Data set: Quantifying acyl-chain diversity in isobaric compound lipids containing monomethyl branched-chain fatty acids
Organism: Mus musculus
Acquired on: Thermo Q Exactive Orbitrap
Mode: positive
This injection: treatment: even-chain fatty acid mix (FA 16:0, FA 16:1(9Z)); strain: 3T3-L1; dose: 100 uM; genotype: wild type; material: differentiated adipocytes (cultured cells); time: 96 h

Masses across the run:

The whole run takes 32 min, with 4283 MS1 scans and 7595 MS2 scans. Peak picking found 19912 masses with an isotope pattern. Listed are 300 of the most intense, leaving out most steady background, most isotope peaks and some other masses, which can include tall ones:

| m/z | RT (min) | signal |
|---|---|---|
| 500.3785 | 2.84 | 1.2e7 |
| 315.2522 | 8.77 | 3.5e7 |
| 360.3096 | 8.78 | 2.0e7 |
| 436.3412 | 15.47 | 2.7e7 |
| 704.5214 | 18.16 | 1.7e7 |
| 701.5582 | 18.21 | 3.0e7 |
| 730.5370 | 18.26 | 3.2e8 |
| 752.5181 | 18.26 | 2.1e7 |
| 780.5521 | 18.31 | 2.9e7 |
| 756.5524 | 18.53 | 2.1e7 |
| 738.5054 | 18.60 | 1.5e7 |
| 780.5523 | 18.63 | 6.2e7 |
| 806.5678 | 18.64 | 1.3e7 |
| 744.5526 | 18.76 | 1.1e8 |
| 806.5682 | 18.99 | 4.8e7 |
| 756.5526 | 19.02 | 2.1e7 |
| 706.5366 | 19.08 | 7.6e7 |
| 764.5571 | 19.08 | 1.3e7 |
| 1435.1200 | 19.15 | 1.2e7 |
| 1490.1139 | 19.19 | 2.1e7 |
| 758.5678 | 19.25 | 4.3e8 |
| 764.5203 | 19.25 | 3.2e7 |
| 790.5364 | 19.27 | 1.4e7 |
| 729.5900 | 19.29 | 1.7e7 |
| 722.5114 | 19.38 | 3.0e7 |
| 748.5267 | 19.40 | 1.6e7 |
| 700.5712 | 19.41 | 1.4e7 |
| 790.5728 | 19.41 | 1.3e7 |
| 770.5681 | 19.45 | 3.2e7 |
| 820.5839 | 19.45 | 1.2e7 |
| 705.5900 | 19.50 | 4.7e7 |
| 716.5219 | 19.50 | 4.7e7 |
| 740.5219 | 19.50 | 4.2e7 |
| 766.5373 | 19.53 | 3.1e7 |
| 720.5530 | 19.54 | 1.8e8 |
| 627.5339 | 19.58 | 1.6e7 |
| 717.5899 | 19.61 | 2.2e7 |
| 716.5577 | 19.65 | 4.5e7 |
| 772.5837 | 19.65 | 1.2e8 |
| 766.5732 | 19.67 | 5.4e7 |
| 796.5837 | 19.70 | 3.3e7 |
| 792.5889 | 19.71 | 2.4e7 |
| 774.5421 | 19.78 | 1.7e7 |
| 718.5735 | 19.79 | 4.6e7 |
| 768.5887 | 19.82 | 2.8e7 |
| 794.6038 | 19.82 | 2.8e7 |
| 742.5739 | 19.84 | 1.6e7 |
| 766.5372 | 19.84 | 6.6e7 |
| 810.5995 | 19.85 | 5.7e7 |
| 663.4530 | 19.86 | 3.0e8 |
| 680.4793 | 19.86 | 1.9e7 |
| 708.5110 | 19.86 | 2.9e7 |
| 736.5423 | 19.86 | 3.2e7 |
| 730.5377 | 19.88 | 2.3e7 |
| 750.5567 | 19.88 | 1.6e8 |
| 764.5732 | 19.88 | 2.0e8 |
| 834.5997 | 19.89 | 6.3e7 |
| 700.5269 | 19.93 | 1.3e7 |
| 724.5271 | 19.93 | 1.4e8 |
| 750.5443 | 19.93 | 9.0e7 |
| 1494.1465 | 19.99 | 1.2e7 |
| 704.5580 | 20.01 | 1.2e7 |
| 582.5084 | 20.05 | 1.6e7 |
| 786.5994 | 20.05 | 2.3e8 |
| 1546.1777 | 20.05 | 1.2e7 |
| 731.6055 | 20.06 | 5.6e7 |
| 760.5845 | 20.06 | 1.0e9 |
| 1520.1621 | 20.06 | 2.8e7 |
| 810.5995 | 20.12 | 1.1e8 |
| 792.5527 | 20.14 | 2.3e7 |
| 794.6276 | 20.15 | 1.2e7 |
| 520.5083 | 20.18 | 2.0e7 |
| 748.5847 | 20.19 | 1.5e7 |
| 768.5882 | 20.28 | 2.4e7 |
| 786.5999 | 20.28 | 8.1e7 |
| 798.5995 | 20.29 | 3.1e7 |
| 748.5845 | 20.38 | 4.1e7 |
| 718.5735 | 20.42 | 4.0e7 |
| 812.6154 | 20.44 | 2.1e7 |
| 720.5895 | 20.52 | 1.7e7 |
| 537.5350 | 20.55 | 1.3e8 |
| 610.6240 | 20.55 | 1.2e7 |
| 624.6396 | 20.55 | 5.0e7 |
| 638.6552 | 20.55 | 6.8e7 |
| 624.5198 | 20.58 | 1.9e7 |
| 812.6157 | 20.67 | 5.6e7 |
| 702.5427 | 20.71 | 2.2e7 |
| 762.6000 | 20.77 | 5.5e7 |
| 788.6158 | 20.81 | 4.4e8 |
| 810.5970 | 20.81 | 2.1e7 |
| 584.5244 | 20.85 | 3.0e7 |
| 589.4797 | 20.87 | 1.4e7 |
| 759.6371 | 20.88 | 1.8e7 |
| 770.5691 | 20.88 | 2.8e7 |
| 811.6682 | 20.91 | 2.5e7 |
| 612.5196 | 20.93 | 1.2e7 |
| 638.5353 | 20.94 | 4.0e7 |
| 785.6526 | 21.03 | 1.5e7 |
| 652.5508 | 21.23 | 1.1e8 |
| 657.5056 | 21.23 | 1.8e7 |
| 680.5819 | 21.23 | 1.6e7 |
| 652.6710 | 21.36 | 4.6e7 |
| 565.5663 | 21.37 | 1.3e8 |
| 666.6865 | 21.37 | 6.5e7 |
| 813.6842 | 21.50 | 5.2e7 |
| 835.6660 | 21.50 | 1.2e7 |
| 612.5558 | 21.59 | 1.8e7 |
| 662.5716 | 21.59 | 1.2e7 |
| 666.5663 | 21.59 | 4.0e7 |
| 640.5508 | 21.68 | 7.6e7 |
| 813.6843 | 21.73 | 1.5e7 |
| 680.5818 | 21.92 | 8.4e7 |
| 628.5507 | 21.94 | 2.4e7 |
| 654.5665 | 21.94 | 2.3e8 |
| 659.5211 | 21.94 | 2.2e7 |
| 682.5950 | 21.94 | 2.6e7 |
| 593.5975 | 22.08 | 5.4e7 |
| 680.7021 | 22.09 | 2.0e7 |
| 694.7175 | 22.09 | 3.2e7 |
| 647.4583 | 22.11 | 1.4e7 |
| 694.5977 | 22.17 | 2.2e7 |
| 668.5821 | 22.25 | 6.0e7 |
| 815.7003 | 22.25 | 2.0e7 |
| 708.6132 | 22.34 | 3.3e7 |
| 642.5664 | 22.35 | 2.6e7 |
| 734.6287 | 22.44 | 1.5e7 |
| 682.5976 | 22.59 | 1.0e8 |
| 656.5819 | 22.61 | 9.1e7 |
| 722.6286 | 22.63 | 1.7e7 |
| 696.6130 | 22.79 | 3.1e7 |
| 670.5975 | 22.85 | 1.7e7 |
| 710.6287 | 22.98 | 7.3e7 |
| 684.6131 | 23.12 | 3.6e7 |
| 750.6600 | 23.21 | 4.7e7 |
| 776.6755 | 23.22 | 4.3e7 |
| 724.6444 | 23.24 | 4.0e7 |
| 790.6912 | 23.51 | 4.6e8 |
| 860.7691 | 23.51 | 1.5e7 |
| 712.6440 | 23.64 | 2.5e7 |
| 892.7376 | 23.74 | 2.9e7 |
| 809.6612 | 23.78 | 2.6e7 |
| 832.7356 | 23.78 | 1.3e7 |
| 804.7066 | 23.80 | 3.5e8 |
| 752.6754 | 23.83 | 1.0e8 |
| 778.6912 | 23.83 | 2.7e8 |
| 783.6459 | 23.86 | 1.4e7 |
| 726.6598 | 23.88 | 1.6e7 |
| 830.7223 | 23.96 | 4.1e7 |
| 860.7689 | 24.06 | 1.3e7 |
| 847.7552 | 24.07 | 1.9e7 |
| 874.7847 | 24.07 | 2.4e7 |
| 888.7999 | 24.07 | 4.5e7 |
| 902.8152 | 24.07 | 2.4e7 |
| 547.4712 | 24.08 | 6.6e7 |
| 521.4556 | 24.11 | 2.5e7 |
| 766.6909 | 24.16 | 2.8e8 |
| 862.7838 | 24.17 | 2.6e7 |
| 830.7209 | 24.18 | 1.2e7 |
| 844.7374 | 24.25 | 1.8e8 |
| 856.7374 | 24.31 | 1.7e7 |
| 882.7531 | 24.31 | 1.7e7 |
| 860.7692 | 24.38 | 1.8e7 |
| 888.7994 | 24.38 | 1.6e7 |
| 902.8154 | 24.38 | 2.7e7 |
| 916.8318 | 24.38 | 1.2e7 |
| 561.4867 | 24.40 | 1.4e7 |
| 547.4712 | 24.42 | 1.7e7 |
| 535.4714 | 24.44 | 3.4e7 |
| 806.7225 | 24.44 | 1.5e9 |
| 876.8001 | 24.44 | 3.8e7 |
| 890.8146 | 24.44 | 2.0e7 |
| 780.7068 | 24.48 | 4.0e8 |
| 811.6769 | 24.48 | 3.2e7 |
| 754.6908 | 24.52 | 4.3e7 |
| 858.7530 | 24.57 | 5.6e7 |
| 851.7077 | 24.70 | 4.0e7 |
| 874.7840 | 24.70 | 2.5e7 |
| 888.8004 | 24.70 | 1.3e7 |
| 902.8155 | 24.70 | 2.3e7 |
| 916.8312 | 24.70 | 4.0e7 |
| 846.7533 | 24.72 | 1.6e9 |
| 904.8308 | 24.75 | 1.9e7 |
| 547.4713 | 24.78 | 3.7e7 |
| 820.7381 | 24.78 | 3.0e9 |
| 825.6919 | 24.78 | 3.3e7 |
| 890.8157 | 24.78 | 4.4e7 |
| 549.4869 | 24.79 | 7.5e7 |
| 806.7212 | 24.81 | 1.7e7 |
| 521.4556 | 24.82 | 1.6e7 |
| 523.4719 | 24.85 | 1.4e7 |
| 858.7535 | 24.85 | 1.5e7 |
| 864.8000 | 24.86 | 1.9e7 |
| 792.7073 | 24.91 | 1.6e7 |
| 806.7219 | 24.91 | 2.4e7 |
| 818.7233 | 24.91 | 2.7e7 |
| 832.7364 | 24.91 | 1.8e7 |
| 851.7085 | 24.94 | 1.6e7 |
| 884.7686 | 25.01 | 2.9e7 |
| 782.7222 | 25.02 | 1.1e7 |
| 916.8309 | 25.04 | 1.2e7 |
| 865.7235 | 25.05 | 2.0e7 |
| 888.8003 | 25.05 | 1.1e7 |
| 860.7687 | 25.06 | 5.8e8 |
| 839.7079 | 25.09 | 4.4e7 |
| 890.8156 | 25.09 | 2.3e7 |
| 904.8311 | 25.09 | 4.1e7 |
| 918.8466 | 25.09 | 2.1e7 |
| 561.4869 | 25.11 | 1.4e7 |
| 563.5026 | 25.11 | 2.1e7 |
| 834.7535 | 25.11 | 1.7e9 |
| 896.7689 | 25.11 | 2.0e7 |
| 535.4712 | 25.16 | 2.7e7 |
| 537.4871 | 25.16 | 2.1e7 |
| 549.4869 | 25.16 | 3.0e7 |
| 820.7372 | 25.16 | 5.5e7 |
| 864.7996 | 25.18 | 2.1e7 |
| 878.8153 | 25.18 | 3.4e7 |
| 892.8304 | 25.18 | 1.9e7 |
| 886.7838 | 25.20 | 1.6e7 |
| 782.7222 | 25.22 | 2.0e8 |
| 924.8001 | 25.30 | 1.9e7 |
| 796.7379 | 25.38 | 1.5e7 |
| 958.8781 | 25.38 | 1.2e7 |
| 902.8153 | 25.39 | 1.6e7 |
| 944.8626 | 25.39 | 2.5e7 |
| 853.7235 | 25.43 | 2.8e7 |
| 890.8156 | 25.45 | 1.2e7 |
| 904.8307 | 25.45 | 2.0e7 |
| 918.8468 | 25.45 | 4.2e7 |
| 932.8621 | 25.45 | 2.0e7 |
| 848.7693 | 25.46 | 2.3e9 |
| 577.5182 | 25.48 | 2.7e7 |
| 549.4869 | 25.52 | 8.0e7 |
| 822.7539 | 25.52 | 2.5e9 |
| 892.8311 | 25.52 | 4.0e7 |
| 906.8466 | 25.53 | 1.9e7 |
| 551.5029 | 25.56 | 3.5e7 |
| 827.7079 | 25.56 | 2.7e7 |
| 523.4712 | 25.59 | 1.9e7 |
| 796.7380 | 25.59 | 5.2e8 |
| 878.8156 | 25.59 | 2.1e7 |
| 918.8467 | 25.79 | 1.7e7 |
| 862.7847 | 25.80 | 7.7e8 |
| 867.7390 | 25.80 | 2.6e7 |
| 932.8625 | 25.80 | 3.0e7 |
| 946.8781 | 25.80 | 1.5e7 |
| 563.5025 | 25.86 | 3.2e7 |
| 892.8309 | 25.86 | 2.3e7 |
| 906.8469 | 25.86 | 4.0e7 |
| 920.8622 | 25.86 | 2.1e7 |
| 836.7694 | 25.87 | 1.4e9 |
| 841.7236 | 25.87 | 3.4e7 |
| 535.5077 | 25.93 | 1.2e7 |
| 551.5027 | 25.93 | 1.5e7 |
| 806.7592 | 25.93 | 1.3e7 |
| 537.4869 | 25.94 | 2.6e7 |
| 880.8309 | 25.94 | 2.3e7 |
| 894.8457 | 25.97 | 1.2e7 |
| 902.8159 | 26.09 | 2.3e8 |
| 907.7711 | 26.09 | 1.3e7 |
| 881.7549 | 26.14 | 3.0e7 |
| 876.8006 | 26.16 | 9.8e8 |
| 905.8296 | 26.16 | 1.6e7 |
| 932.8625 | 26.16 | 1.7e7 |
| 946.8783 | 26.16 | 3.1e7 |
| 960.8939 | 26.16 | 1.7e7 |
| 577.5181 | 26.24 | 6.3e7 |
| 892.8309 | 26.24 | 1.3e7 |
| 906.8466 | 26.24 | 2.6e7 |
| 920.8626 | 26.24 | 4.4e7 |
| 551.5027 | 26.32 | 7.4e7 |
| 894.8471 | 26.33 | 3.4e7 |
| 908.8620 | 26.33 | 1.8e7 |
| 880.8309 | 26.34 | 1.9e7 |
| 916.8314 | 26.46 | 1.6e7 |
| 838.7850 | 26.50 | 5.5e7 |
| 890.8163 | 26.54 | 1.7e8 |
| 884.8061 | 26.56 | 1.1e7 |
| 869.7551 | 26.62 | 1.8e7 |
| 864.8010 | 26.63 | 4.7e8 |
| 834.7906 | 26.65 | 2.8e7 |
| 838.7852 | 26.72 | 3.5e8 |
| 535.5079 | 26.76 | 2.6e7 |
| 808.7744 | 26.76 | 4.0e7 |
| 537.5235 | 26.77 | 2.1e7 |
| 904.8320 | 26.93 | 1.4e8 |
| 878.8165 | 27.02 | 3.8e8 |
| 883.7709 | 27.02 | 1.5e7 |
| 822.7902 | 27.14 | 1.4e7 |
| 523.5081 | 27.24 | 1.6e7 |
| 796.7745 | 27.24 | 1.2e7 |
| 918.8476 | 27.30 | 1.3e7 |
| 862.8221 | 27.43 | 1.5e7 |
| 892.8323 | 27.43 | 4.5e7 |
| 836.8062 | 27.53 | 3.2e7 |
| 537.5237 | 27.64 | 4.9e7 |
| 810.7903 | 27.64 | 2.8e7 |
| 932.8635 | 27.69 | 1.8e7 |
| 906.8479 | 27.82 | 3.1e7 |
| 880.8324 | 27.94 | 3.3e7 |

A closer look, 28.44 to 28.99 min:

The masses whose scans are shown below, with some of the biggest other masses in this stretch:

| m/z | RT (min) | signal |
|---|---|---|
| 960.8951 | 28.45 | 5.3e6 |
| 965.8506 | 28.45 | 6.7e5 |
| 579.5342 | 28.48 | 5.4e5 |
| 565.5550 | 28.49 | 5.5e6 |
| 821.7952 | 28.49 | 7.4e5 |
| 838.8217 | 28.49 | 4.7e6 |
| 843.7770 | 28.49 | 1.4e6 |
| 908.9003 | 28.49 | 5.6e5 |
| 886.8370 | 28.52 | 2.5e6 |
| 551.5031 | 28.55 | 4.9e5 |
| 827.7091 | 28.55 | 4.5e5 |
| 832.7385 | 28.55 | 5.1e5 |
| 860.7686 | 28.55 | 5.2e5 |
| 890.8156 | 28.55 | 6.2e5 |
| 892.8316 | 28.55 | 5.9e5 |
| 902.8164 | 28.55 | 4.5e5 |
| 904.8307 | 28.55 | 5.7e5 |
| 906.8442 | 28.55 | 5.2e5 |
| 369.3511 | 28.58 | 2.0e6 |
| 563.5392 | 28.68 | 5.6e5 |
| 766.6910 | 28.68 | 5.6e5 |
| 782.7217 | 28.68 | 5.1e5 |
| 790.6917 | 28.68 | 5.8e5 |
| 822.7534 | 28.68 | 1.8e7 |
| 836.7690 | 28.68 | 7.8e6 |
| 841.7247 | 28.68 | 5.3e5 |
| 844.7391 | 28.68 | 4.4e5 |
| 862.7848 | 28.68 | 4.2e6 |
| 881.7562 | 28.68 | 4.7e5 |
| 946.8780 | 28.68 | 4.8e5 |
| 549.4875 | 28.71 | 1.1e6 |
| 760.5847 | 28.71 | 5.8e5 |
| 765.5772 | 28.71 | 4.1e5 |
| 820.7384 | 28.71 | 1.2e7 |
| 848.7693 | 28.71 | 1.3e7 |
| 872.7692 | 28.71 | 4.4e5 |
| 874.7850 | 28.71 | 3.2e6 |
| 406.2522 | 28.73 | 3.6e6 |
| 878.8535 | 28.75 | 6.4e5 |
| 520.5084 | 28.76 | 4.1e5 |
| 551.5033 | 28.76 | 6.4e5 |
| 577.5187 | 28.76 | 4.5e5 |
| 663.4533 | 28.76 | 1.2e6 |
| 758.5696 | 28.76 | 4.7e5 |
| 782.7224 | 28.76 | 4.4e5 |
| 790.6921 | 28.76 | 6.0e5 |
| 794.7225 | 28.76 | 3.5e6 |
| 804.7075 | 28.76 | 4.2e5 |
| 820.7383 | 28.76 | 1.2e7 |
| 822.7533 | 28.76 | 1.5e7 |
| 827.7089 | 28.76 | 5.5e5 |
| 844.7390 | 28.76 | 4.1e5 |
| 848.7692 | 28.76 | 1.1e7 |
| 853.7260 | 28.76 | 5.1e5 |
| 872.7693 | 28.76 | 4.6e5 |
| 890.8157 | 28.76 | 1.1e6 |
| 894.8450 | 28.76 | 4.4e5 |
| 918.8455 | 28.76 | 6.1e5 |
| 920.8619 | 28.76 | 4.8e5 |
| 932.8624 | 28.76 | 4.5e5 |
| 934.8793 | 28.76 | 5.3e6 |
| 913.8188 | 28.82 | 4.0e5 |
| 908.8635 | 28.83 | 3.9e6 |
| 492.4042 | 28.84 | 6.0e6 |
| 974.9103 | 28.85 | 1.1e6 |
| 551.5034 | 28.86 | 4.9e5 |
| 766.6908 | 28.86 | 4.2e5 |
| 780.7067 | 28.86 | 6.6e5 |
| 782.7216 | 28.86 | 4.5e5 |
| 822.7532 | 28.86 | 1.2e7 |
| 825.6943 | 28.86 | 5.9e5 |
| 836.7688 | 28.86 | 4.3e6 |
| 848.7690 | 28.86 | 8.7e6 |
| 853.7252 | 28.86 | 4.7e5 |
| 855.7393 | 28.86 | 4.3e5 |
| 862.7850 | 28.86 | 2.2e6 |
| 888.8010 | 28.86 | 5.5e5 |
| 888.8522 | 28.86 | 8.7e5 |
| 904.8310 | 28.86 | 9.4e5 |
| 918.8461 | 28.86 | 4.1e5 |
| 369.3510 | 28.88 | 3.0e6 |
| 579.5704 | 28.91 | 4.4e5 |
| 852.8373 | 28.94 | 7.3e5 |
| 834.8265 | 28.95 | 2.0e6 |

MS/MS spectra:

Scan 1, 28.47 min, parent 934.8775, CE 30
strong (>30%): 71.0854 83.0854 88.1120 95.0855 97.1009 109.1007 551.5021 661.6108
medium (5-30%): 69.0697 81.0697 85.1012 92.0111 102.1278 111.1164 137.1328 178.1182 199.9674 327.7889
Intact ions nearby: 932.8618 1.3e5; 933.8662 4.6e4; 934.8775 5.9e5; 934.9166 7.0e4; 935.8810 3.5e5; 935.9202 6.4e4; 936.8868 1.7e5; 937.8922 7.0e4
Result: Composition C59H116NO6+; not identified further. Estimated probability 1.00.
Annotated peaks: 69.0697 C5H9+; 71.0854 C5H11+; 81.0697 C6H9+; 83.0854 C6H11+; 85.1012 C6H13+; 95.0855 C7H11+; 97.1009 C7H13+; 109.1007 C8H13+; 111.1164 C8H15+; 137.1328 C10H17+; 551.5021 C35H67O4+; 661.6108 C43H81O4+

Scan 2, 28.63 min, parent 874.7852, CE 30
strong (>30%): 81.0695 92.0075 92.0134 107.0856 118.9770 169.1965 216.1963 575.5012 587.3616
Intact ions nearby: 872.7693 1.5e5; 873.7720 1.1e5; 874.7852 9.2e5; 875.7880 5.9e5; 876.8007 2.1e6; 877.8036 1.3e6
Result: Composition C55H104NO6+; not identified further. Estimated probability 0.96. Class: Glycerolipids.
Annotated peaks: 81.0695 C6H9+; 107.0856 C8H11+; 575.5012 C37H67O4+

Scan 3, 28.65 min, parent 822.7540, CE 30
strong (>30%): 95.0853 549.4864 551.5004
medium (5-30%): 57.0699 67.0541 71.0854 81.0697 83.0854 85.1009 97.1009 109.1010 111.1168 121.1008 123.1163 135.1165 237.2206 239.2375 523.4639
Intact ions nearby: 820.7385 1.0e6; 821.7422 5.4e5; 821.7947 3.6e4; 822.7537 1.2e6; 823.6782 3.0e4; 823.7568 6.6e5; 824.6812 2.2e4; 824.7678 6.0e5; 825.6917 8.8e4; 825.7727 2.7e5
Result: triacylglycerol; TG 48:1; C51H96O6; [M+NH4]+. Only the total of carbons and double bonds is known.
Annotated peaks: 57.0699 C4H9+; 67.0541 C5H7+; 71.0854 C5H11+; 81.0697 C6H9+; 83.0854 C6H11+; 85.1009 C6H13+; 95.0853 C7H11+; 97.1009 C7H13+; 109.1010 C8H13+; 111.1168 C8H15+; 121.1008 C9H13+; 123.1163 C9H15+; 135.1165 C10H15+; 237.2206 C16H29O+; 549.4864 C35H65O4+; 551.5004 C35H67O4+

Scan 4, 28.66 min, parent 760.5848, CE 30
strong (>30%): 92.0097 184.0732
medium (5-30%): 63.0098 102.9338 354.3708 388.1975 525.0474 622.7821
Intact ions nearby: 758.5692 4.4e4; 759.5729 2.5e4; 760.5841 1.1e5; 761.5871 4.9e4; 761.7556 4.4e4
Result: Fragments are those of a phosphatidylcholine. Mass fits PC 34:1, C42H82NO8P, as [M+H]+.
Annotated peaks: 63.0098 C4HN+•; 184.0732 C5H15NO4P+; 354.3708 C23H48NO+

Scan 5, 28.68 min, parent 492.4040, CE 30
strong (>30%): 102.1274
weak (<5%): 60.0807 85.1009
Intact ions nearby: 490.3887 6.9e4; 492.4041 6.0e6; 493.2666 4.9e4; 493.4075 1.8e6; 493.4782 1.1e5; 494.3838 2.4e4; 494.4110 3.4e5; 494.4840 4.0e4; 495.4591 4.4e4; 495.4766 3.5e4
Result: Best ion formula, uncertain: C30H54NO4+. Estimated probability 0.81.

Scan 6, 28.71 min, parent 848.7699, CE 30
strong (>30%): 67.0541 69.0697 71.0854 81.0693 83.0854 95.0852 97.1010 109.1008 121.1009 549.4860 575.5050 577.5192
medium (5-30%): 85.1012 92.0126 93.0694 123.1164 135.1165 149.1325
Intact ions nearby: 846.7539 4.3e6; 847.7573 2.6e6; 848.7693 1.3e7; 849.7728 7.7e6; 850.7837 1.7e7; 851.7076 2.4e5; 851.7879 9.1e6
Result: Composition C53H102NO6+; not identified further. Estimated probability 1.00. Class: Glycerolipids.
Annotated peaks: 67.0541 C5H7+; 69.0697 C5H9+; 71.0854 C5H11+; 81.0693 C6H9+; 83.0854 C6H11+; 85.1012 C6H13+; 93.0694 C7H9+; 95.0852 C7H11+; 97.1010 C7H13+; 109.1008 C8H13+; 121.1009 C9H13+; 123.1164 C9H15+; 135.1165 C10H15+; 149.1325 C11H17+; 549.4860 C35H65O4+; 577.5192 C37H69O4+

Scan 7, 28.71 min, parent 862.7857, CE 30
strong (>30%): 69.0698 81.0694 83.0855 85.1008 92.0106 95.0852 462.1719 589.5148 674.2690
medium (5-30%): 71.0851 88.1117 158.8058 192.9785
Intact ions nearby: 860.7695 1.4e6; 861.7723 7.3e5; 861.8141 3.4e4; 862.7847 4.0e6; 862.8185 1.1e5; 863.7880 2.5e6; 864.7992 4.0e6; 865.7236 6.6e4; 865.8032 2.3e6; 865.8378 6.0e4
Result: Composition C54H104NO6+; not identified further. Estimated probability 0.99.
Annotated peaks: 69.0698 C5H9+; 71.0851 C5H11+; 81.0694 C6H9+; 83.0855 C6H11+; 85.1008 C6H13+; 95.0852 C7H11+

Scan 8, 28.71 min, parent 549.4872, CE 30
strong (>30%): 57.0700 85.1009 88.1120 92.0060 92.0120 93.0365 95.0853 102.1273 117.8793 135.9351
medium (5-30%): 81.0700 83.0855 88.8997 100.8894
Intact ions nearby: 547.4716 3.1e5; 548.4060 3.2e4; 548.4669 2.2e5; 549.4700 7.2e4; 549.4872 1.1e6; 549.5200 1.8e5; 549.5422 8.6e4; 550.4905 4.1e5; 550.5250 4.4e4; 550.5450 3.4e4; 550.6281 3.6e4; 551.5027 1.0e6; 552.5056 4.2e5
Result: Best ion formula, uncertain: C35H65O4+. Much of the strong signal is not assigned to this ion.

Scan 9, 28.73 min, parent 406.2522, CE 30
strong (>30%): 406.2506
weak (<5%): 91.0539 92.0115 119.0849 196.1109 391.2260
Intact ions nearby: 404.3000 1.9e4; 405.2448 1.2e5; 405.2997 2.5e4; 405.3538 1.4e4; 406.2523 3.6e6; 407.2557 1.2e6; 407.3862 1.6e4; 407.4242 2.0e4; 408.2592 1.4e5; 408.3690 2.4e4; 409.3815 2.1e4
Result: [M+H]+ of C30H31N; best candidate, uncertain: diAMS, CC(C)(c1ccccc1)c1ccc(Nc2ccc(C(C)(C)c3ccccc3)cc2)cc1. Estimated probability 0.68.
Chance of each structure for C30H31N [M+H]+: diAMS, CC(C)(c1ccccc1)c1ccc(Nc2ccc(C(C)(C)c3ccccc3)cc2)cc1, p=68%; other, p=32%
Annotated peaks: 91.0539 C7H7+; 119.0849 C9H11+; 196.1109 C14H14N+; 406.2506 C30H32N+ (precursor)

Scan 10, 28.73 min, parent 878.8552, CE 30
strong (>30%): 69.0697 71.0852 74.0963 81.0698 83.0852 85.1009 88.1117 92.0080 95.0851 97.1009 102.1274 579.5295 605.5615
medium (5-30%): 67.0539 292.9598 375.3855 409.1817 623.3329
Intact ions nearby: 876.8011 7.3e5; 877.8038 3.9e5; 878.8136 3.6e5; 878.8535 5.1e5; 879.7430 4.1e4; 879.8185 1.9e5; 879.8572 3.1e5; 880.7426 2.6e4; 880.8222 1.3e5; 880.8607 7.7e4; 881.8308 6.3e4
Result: Best ion formula, uncertain: C56H112NO5+. A better scan would help confirm this. Estimated probability 0.78.
Annotated peaks: 67.0539 C5H7+; 69.0697 C5H9+; 71.0852 C5H11+; 81.0698 C6H9+; 83.0852 C6H11+; 85.1009 C6H13+; 95.0851 C7H11+; 97.1009 C7H13+

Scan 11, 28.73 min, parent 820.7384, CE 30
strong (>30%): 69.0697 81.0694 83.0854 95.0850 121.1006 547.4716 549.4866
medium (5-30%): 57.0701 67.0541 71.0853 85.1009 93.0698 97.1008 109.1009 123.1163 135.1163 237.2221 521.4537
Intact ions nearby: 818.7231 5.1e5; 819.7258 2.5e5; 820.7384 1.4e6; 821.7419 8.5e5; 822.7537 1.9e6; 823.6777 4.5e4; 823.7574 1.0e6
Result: triacylglycerol; TG 48:2; C51H94O6; [M+NH4]+.
Annotated peaks: 57.0701 C4H9+; 67.0541 C5H7+; 69.0697 C5H9+; 71.0853 C5H11+; 81.0694 C6H9+; 83.0854 C6H11+; 85.1009 C6H13+; 93.0698 C7H9+; 95.0850 C7H11+; 97.1008 C7H13+; 109.1009 C8H13+; 121.1006 C9H13+; 123.1163 C9H15+; 135.1163 C10H15+; 521.4537 C33H61O4+; 547.4716 C35H63O4+; 549.4866 C35H65O4+

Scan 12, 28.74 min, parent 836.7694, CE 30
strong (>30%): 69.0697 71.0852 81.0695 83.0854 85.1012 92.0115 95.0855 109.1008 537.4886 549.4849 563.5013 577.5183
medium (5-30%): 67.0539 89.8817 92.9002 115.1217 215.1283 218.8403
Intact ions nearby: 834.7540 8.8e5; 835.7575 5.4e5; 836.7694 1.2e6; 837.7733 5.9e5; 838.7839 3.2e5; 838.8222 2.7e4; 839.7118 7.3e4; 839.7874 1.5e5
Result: triacylglycerol; TG 49:1; C52H98O6; [M+NH4]+.
Annotated peaks: 67.0539 C5H7+; 69.0697 C5H9+; 71.0852 C5H11+; 81.0695 C6H9+; 83.0854 C6H11+; 85.1012 C6H13+; 95.0855 C7H11+; 109.1008 C8H13+; 549.4849 C35H65O4+; 563.5013 C36H67O4+; 577.5183 C37H69O4+

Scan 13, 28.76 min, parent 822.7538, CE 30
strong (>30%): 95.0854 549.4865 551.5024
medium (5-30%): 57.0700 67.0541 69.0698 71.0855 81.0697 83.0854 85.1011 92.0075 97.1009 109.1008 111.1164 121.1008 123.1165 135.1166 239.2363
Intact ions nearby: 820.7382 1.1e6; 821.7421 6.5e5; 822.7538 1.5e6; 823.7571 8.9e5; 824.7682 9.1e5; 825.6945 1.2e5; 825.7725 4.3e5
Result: Level 3: TG 48:1 | C51H96O6 | [M+NH4]+.
Annotated peaks: 57.0700 C4H9+; 67.0541 C5H7+; 69.0698 C5H9+; 71.0855 C5H11+; 81.0697 C6H9+; 83.0854 C6H11+; 85.1011 C6H13+; 95.0854 C7H11+; 97.1009 C7H13+; 109.1008 C8H13+; 111.1164 C8H15+; 121.1008 C9H13+; 123.1165 C9H15+; 135.1166 C10H15+; 239.2363 C16H31O+; 549.4865 C35H65O4+; 551.5024 C35H67O4+

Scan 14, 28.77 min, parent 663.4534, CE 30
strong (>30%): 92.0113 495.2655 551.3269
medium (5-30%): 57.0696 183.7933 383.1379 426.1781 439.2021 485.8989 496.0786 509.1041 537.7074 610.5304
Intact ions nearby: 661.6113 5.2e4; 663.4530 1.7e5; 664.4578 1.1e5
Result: [M+H]+ of C42H63O4P; best candidate, uncertain: Tris(2,4-di-tert-butylphenyl)phosphate, CC(C)(C)c1ccc(OP(=O)(Oc2ccc(C(C)(C)C)cc2C(C)(C)C)Oc2ccc(C(C)(C)C)cc2C(C)(C)C)c(C(C)(C)C)c1. Estimated probability 0.51.
Chance of each structure for C42H63O4P [M+H]+: Tris(2,4-di-tert-butylphenyl)phosphate, CC(C)(C)c1ccc(OP(=O)(Oc2ccc(C(C)(C)C)cc2C(C)(C)C)Oc2ccc(C(C)(C)C)cc2C(C)(C)C)c(C(C)(C)C)c1, p=51%; tris(2,3-ditert-butylphenyl) phosphate, CC(C)(C)c1cccc(OP(=O)(Oc2cccc(C(C)(C)C)c2C(C)(C)C)Oc2cccc(C(C)(C)C)c2C(C)(C)C)c1C(C)(C)C, p=10%; tris(2,6-ditert-butylphenyl) phosphate, CC(C)(C)c1cccc(C(C)(C)C)c1OP(=O)(Oc1c(C(C)(C)C)cccc1C(C)(C)C)Oc1c(C(C)(C)C)cccc1C(C)(C)C, p=9%; tris(2,5-ditert-butylphenyl) phosphate, CC(C)(C)c1ccc(C(C)(C)C)c(OP(=O)(Oc2cc(C(C)(C)C)ccc2C(C)(C)C)Oc2cc(C(C)(C)C)ccc2C(C)(C)C)c1, p=5%; CC(C)(C)c1cc(OP(=O)(Oc2ccc(C(C)(C)C)cc2C(C)(C)C)Oc2ccc(C(C)(C)C)cc2C(C)(C)C)cc(C(C)(C)C)c1, p=4%; other, p=21%
Annotated peaks: 57.0696 C4H9+; 439.2021 C26H32O4P+; 495.2655 C30H40O4P+; 551.3269 C34H48O4P+

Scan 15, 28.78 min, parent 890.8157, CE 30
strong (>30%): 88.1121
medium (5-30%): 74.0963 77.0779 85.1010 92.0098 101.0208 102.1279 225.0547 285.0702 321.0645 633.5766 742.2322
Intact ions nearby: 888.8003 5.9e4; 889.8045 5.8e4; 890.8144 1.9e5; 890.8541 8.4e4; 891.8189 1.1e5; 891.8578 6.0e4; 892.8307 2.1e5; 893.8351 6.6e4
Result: Composition C56H108NO6+; not identified further. Estimated probability 1.00. Class: Glycerolipids.
Annotated peaks: 85.1010 C6H13+

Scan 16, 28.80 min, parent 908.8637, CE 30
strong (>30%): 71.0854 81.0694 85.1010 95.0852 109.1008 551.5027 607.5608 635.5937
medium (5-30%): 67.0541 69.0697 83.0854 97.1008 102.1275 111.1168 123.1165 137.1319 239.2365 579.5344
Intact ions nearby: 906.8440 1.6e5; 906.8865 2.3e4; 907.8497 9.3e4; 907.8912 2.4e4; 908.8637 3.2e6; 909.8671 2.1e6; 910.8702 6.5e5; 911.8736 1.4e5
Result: Composition C57H114NO6+; not identified further. Estimated probability 1.00. Class: Glycerolipids.
Annotated peaks: 67.0541 C5H7+; 69.0697 C5H9+; 71.0854 C5H11+; 81.0694 C6H9+; 83.0854 C6H11+; 85.1010 C6H13+; 95.0852 C7H11+; 97.1008 C7H13+; 109.1008 C8H13+; 111.1168 C8H15+; 123.1165 C9H15+; 137.1319 C10H17+; 239.2365 C16H31O+; 551.5027 C35H67O4+; 579.5344 C37H71O4+; 635.5937 C41H79O4+

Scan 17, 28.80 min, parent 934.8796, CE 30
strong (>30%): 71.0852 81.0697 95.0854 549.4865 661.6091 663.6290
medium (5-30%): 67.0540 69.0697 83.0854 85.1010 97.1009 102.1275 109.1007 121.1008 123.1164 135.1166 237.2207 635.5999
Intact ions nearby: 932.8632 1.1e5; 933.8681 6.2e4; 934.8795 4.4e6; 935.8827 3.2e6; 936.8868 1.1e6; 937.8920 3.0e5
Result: Composition C59H116NO6+; not identified further. Estimated probability 0.98.
Annotated peaks: 67.0540 C5H7+; 69.0697 C5H9+; 71.0852 C5H11+; 81.0697 C6H9+; 83.0854 C6H11+; 85.1010 C6H13+; 95.0854 C7H11+; 97.1009 C7H13+; 109.1007 C8H13+; 121.1008 C9H13+; 123.1164 C9H15+; 135.1166 C10H15+; 237.2207 C16H29O+; 549.4865 C35H65O4+; 661.6091 C43H81O4+; 663.6290 C43H83O4+

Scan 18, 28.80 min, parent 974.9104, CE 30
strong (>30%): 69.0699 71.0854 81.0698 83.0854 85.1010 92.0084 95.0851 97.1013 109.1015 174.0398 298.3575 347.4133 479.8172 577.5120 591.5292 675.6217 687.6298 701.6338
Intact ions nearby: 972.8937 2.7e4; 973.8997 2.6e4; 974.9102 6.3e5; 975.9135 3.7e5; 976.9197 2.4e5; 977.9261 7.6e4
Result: Composition C62H120NO6+; not identified further.

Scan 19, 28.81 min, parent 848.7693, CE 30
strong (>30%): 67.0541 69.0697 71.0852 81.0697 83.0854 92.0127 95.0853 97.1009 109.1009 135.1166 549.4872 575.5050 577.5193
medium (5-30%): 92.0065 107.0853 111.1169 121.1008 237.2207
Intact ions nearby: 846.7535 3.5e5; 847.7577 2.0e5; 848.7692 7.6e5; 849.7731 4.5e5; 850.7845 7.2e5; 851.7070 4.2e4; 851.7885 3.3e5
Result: Composition C53H102NO6+; not identified further. Estimated probability 1.00.
Annotated peaks: 67.0541 C5H7+; 69.0697 C5H9+; 71.0852 C5H11+; 81.0697 C6H9+; 83.0854 C6H11+; 95.0853 C7H11+; 97.1009 C7H13+; 107.0853 C8H11+; 109.1009 C8H13+; 111.1169 C8H15+; 121.1008 C9H13+; 135.1166 C10H15+; 237.2207 C16H29O+; 549.4872 C35H65O4+; 577.5193 C37H69O4+

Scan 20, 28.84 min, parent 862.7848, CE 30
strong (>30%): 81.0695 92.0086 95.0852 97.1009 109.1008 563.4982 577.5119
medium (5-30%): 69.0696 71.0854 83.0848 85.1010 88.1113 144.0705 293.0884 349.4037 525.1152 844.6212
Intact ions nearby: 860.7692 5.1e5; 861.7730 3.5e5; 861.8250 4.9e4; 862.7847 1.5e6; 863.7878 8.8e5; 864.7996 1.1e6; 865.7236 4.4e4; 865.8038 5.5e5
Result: Composition C54H104NO6+; not identified further. Estimated probability 0.99. Class: Glycerolipids.
Annotated peaks: 69.0696 C5H9+; 71.0854 C5H11+; 81.0695 C6H9+; 83.0848 C6H11+; 85.1010 C6H13+; 95.0852 C7H11+; 97.1009 C7H13+; 109.1008 C8H13+

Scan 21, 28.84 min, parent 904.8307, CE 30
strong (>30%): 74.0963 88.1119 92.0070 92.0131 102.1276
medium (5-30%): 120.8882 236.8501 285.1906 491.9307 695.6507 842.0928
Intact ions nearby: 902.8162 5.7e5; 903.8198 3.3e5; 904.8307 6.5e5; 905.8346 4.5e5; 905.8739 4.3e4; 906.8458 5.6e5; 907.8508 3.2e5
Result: Best ion formula, uncertain: C57H110NO6+. Estimated probability 0.89.
Annotated peaks: 695.6507 C44H87O5+

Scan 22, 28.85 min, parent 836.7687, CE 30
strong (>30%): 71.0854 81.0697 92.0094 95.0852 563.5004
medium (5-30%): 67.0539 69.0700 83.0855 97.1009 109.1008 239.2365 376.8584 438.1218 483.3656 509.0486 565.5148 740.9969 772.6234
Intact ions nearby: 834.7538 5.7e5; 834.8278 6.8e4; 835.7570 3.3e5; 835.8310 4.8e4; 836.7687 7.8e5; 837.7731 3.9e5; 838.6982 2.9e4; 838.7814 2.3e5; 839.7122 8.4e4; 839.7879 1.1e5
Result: Ion C52H102NO6+, likely [M+NH4]+ of C52H98O6; structure open. Estimated probability 1.00.
Annotated peaks: 67.0539 C5H7+; 69.0700 C5H9+; 71.0854 C5H11+; 81.0697 C6H9+; 83.0855 C6H11+; 95.0852 C7H11+; 97.1009 C7H13+; 109.1008 C8H13+; 239.2365 C16H31O+; 483.3656 C28H51O6+; 563.5004 C36H67O4+

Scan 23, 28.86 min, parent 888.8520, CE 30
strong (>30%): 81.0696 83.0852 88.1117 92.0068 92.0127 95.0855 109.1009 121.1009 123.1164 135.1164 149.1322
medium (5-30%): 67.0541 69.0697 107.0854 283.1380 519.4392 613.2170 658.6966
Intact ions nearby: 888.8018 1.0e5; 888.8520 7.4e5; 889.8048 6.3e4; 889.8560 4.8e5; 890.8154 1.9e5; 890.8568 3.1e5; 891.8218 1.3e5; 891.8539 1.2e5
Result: Small ions: 149.1322 C11H17+, 135.1164 C10H15+, 123.1164 C9H15+, 121.1009 C9H13+, 109.1009 C8H13+, 107.0854 C8H11+, 95.0855 C7H11+, 88.1117 C5H14N+, 83.0852 C6H11+, 81.0696 C6H9+, 69.0697 C5H9+, 67.0541 C5H7+.

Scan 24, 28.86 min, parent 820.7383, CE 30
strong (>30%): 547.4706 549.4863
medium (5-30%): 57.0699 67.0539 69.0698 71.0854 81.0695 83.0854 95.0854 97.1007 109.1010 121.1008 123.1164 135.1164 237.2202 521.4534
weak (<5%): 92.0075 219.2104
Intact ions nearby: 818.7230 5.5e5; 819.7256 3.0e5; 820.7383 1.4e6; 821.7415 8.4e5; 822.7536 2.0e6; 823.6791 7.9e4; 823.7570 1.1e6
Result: Lipid: TG 48:2 (C51H94O6, [M+NH4]+).
Annotated peaks: 57.0699 C4H9+; 67.0539 C5H7+; 69.0698 C5H9+; 71.0854 C5H11+; 81.0695 C6H9+; 83.0854 C6H11+; 95.0854 C7H11+; 97.1007 C7H13+; 109.1010 C8H13+; 121.1008 C9H13+; 123.1164 C9H15+; 135.1164 C10H15+; 219.2104 C16H27+; 237.2202 C16H29O+; 521.4534 C33H61O4+; 547.4706 C35H63O4+; 549.4863 C35H65O4+

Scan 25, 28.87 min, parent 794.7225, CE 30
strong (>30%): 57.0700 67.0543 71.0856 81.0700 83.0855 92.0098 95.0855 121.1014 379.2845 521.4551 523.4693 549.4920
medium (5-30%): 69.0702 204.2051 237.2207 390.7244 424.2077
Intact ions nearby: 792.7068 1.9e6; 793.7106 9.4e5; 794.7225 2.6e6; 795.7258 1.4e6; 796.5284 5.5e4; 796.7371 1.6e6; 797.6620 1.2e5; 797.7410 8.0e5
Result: Ion C49H96NO6+, likely [M+NH4]+ of C49H92O6; structure open. Estimated probability 1.00. Class: Glycerolipids.
Annotated peaks: 57.0700 C4H9+; 67.0543 C5H7+; 69.0702 C5H9+; 71.0856 C5H11+; 81.0700 C6H9+; 83.0855 C6H11+; 95.0855 C7H11+; 121.1014 C9H13+; 237.2207 C16H29O+; 379.2845 C23H39O4+; 521.4551 C33H61O4+; 523.4693 C33H63O4+

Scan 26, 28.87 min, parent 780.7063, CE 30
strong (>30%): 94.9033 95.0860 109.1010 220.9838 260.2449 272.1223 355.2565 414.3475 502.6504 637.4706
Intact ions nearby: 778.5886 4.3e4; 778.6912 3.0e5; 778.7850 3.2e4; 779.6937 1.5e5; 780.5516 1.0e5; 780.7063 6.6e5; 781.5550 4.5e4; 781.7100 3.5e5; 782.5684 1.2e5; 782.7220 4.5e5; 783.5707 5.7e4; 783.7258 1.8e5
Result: Best ion formula, uncertain: C48H94NO6+. A better scan would help confirm this. Much of the strong signal is not assigned to this ion.

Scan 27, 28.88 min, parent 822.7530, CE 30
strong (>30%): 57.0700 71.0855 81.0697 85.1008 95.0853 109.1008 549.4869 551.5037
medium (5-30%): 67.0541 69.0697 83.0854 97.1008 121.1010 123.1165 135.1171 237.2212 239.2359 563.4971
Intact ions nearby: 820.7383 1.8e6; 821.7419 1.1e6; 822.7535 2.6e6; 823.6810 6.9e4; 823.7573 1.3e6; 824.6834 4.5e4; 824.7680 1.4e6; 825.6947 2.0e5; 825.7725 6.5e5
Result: triacylglycerol; TG 48:1; C51H96O6; [M+NH4]+. Only the total of carbons and double bonds is known.
Annotated peaks: 57.0700 C4H9+; 67.0541 C5H7+; 69.0697 C5H9+; 71.0855 C5H11+; 81.0697 C6H9+; 83.0854 C6H11+; 85.1008 C6H13+; 95.0853 C7H11+; 97.1008 C7H13+; 109.1008 C8H13+; 121.1010 C9H13+; 123.1165 C9H15+; 135.1171 C10H15+; 237.2212 C16H29O+; 239.2359 C16H31O+; 549.4869 C35H65O4+; 551.5037 C35H67O4+

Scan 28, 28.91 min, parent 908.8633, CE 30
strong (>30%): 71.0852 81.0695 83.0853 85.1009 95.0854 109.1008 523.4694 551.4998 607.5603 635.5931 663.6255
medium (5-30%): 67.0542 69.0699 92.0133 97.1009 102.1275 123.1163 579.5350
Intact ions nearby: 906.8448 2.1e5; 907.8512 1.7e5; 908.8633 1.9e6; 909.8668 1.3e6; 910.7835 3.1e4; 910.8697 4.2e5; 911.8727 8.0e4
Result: Composition C57H114NO6+; not identified further. Estimated probability 1.00. Class: Glycerolipids.
Annotated peaks: 67.0542 C5H7+; 69.0699 C5H9+; 71.0852 C5H11+; 81.0695 C6H9+; 83.0853 C6H11+; 85.1009 C6H13+; 95.0854 C7H11+; 97.1009 C7H13+; 109.1008 C8H13+; 123.1163 C9H15+; 523.4694 C33H63O4+; 551.4998 C35H67O4+; 579.5350 C37H71O4+; 635.5931 C41H79O4+; 663.6255 C43H83O4+

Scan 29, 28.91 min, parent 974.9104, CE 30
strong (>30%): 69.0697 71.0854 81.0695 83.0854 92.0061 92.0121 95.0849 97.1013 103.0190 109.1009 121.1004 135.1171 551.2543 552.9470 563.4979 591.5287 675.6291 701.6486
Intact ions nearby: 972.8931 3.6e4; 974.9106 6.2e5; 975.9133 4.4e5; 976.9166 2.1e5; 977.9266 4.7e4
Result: Composition C62H120NO6+; not identified further. Estimated probability 1.00. Class: Glycerolipids.
Annotated peaks: 69.0697 C5H9+; 71.0854 C5H11+; 81.0695 C6H9+; 83.0854 C6H11+; 95.0849 C7H11+; 97.1013 C7H13+; 109.1009 C8H13+; 121.1004 C9H13+; 135.1171 C10H15+; 675.6291 C44H83O4+

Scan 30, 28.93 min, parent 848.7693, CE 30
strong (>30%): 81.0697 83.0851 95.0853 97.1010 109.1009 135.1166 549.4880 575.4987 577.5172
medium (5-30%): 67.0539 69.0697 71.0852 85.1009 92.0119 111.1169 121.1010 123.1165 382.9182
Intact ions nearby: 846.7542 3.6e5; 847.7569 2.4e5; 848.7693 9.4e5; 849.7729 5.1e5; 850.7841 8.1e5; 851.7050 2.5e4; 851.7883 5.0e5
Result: Lipid: TG 50:2 (C53H98O6, [M+NH4]+).
Annotated peaks: 67.0539 C5H7+; 69.0697 C5H9+; 71.0852 C5H11+; 81.0697 C6H9+; 83.0851 C6H11+; 85.1009 C6H13+; 95.0853 C7H11+; 97.1010 C7H13+; 109.1009 C8H13+; 111.1169 C8H15+; 121.1010 C9H13+; 123.1165 C9H15+; 135.1166 C10H15+; 549.4880 C35H65O4+; 577.5172 C37H69O4+

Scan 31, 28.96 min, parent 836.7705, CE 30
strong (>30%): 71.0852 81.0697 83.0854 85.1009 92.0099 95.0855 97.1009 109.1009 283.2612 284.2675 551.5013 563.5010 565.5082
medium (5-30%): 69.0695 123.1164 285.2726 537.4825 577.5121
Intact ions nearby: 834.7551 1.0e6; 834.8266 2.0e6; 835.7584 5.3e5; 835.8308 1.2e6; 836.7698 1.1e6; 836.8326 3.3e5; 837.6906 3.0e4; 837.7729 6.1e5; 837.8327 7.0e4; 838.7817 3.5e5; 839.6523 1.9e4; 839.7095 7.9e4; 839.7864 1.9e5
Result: triacylglycerol; TG 49:1; C52H98O6; [M+NH4]+.
Annotated peaks: 69.0695 C5H9+; 71.0852 C5H11+; 81.0697 C6H9+; 83.0854 C6H11+; 85.1009 C6H13+; 95.0855 C7H11+; 97.1009 C7H13+; 109.1009 C8H13+; 123.1164 C9H15+; 551.5013 C35H67O4+; 563.5010 C36H67O4+

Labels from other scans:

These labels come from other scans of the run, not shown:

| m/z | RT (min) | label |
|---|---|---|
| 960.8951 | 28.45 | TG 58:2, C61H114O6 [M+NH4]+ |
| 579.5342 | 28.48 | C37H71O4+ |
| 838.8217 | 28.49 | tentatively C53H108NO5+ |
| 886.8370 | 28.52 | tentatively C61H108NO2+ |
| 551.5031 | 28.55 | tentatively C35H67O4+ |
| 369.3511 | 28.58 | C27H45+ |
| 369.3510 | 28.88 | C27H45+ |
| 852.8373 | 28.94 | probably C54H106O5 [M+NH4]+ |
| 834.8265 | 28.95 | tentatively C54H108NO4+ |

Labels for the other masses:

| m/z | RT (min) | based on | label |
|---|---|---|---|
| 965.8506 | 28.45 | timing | probably [M+Na]+ of the molecule that gives 960.8951 (TG 58:2) |
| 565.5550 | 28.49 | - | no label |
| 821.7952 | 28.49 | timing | probably [M+H]+ of the molecule that gives 838.8217 (tentatively C53H104O5) |
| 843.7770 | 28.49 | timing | probably [M+Na]+ of the molecule that gives 838.8217 (tentatively C53H104O5) |
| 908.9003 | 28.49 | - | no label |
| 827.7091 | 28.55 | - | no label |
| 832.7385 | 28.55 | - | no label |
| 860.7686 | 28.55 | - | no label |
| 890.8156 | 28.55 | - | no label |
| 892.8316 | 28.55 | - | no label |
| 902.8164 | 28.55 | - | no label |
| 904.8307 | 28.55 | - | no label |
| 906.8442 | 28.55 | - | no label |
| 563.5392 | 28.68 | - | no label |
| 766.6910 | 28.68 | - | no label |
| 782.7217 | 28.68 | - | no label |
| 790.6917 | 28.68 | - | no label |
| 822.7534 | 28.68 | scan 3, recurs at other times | TG 48:1, C51H96O6 [M+NH4]+ (perhaps background, or a peak's tail) |
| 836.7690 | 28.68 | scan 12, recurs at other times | TG 49:1, C52H98O6 [M+NH4]+ (perhaps background, or a peak's tail) |
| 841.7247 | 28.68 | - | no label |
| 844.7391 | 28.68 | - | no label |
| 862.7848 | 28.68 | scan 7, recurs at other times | C54H104NO6+ (perhaps background, or a peak's tail) |
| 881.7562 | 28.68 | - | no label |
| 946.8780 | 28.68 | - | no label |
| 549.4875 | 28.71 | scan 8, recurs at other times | tentatively C35H65O4+ (the spectrum may be mixed) (perhaps background, or a peak's tail) |
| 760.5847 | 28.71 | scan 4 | PC 34:1, C42H82NO8P [M+H]+ |
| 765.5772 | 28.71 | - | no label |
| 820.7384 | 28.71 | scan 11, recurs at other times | TG 48:2, C51H94O6 [M+NH4]+ (perhaps background, or a peak's tail) |
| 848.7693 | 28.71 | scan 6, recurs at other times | C53H102NO6+ (perhaps background, or a peak's tail) |
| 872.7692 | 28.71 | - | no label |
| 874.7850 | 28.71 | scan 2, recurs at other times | C55H104NO6+ (perhaps background, or a peak's tail) |
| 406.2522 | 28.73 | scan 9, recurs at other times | tentatively diAMS, C30H31N [M+H]+, usually a lab contaminant (perhaps background, or a peak's tail) |
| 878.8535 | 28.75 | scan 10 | tentatively C56H112NO5+ |
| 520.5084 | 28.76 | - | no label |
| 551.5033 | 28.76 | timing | probably an in-source fragment of the molecule that gives 934.8793 (C59H116NO6+) |
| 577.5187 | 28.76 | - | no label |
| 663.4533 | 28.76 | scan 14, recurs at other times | tentatively Tris(2,4-di-tert-butylphenyl)phosphate, C42H63O4P [M+H]+, usually a lab contaminant (perhaps background, or a peak's tail) |
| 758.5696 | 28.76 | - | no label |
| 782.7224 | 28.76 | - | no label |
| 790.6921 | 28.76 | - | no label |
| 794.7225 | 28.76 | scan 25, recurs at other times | probably C49H92O6 [M+NH4]+ (perhaps background, or a peak's tail) |
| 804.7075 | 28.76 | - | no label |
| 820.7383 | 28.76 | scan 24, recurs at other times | TG 48:2, C51H94O6 [M+NH4]+ (perhaps background, or a peak's tail) |
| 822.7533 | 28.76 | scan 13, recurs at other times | TG 48:1, C51H96O6 [M+NH4]+ (perhaps background, or a peak's tail) |
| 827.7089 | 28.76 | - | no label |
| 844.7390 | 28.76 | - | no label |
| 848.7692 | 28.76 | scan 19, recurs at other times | C53H102NO6+ (perhaps background, or a peak's tail) |
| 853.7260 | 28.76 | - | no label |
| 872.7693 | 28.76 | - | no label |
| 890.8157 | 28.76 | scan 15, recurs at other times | C56H108NO6+ (perhaps background, or a peak's tail) |
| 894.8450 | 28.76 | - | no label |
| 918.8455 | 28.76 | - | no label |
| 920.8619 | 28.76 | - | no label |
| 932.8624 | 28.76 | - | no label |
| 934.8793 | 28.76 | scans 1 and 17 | C59H116NO6+ |
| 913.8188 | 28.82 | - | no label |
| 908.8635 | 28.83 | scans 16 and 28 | C57H114NO6+ |
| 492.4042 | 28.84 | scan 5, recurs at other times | tentatively C30H54NO4+ (perhaps background, or a peak's tail) |
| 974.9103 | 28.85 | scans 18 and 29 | probably C62H120NO6+ |
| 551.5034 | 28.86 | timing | probably an in-source fragment of the molecule that gives 934.8793 (C59H116NO6+) |
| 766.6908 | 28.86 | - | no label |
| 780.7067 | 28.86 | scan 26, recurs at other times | tentatively C48H94NO6+ (the spectrum may be mixed) (perhaps background, or a peak's tail) |
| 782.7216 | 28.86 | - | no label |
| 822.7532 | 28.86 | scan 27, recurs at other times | TG 48:1, C51H96O6 [M+NH4]+ (perhaps background, or a peak's tail) |
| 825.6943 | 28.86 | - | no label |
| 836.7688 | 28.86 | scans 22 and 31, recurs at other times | TG 49:1, C52H98O6 [M+NH4]+ (perhaps background, or a peak's tail) |
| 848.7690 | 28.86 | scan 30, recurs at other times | TG 50:2, C53H98O6 [M+NH4]+ (perhaps background, or a peak's tail) |
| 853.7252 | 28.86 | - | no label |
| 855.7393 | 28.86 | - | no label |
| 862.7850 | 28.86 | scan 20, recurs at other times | C54H104NO6+ (perhaps background, or a peak's tail) |
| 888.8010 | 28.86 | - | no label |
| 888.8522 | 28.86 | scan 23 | no label |
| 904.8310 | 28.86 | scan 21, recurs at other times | tentatively C57H110NO6+ (perhaps background, or a peak's tail) |
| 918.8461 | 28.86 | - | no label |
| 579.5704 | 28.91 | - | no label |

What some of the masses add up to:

- At 28.45 min, 2 masses probably come from one molecule, TG 58:2 (C61H114O6): 960.8951 [M+NH4]+ and 965.8506 [M+Na]+.
- At 28.49 min, 3 masses probably come from one molecule, C53H104O5: 838.8217 [M+NH4]+, 821.7952 [M+H]+ and 843.7770 [M+Na]+.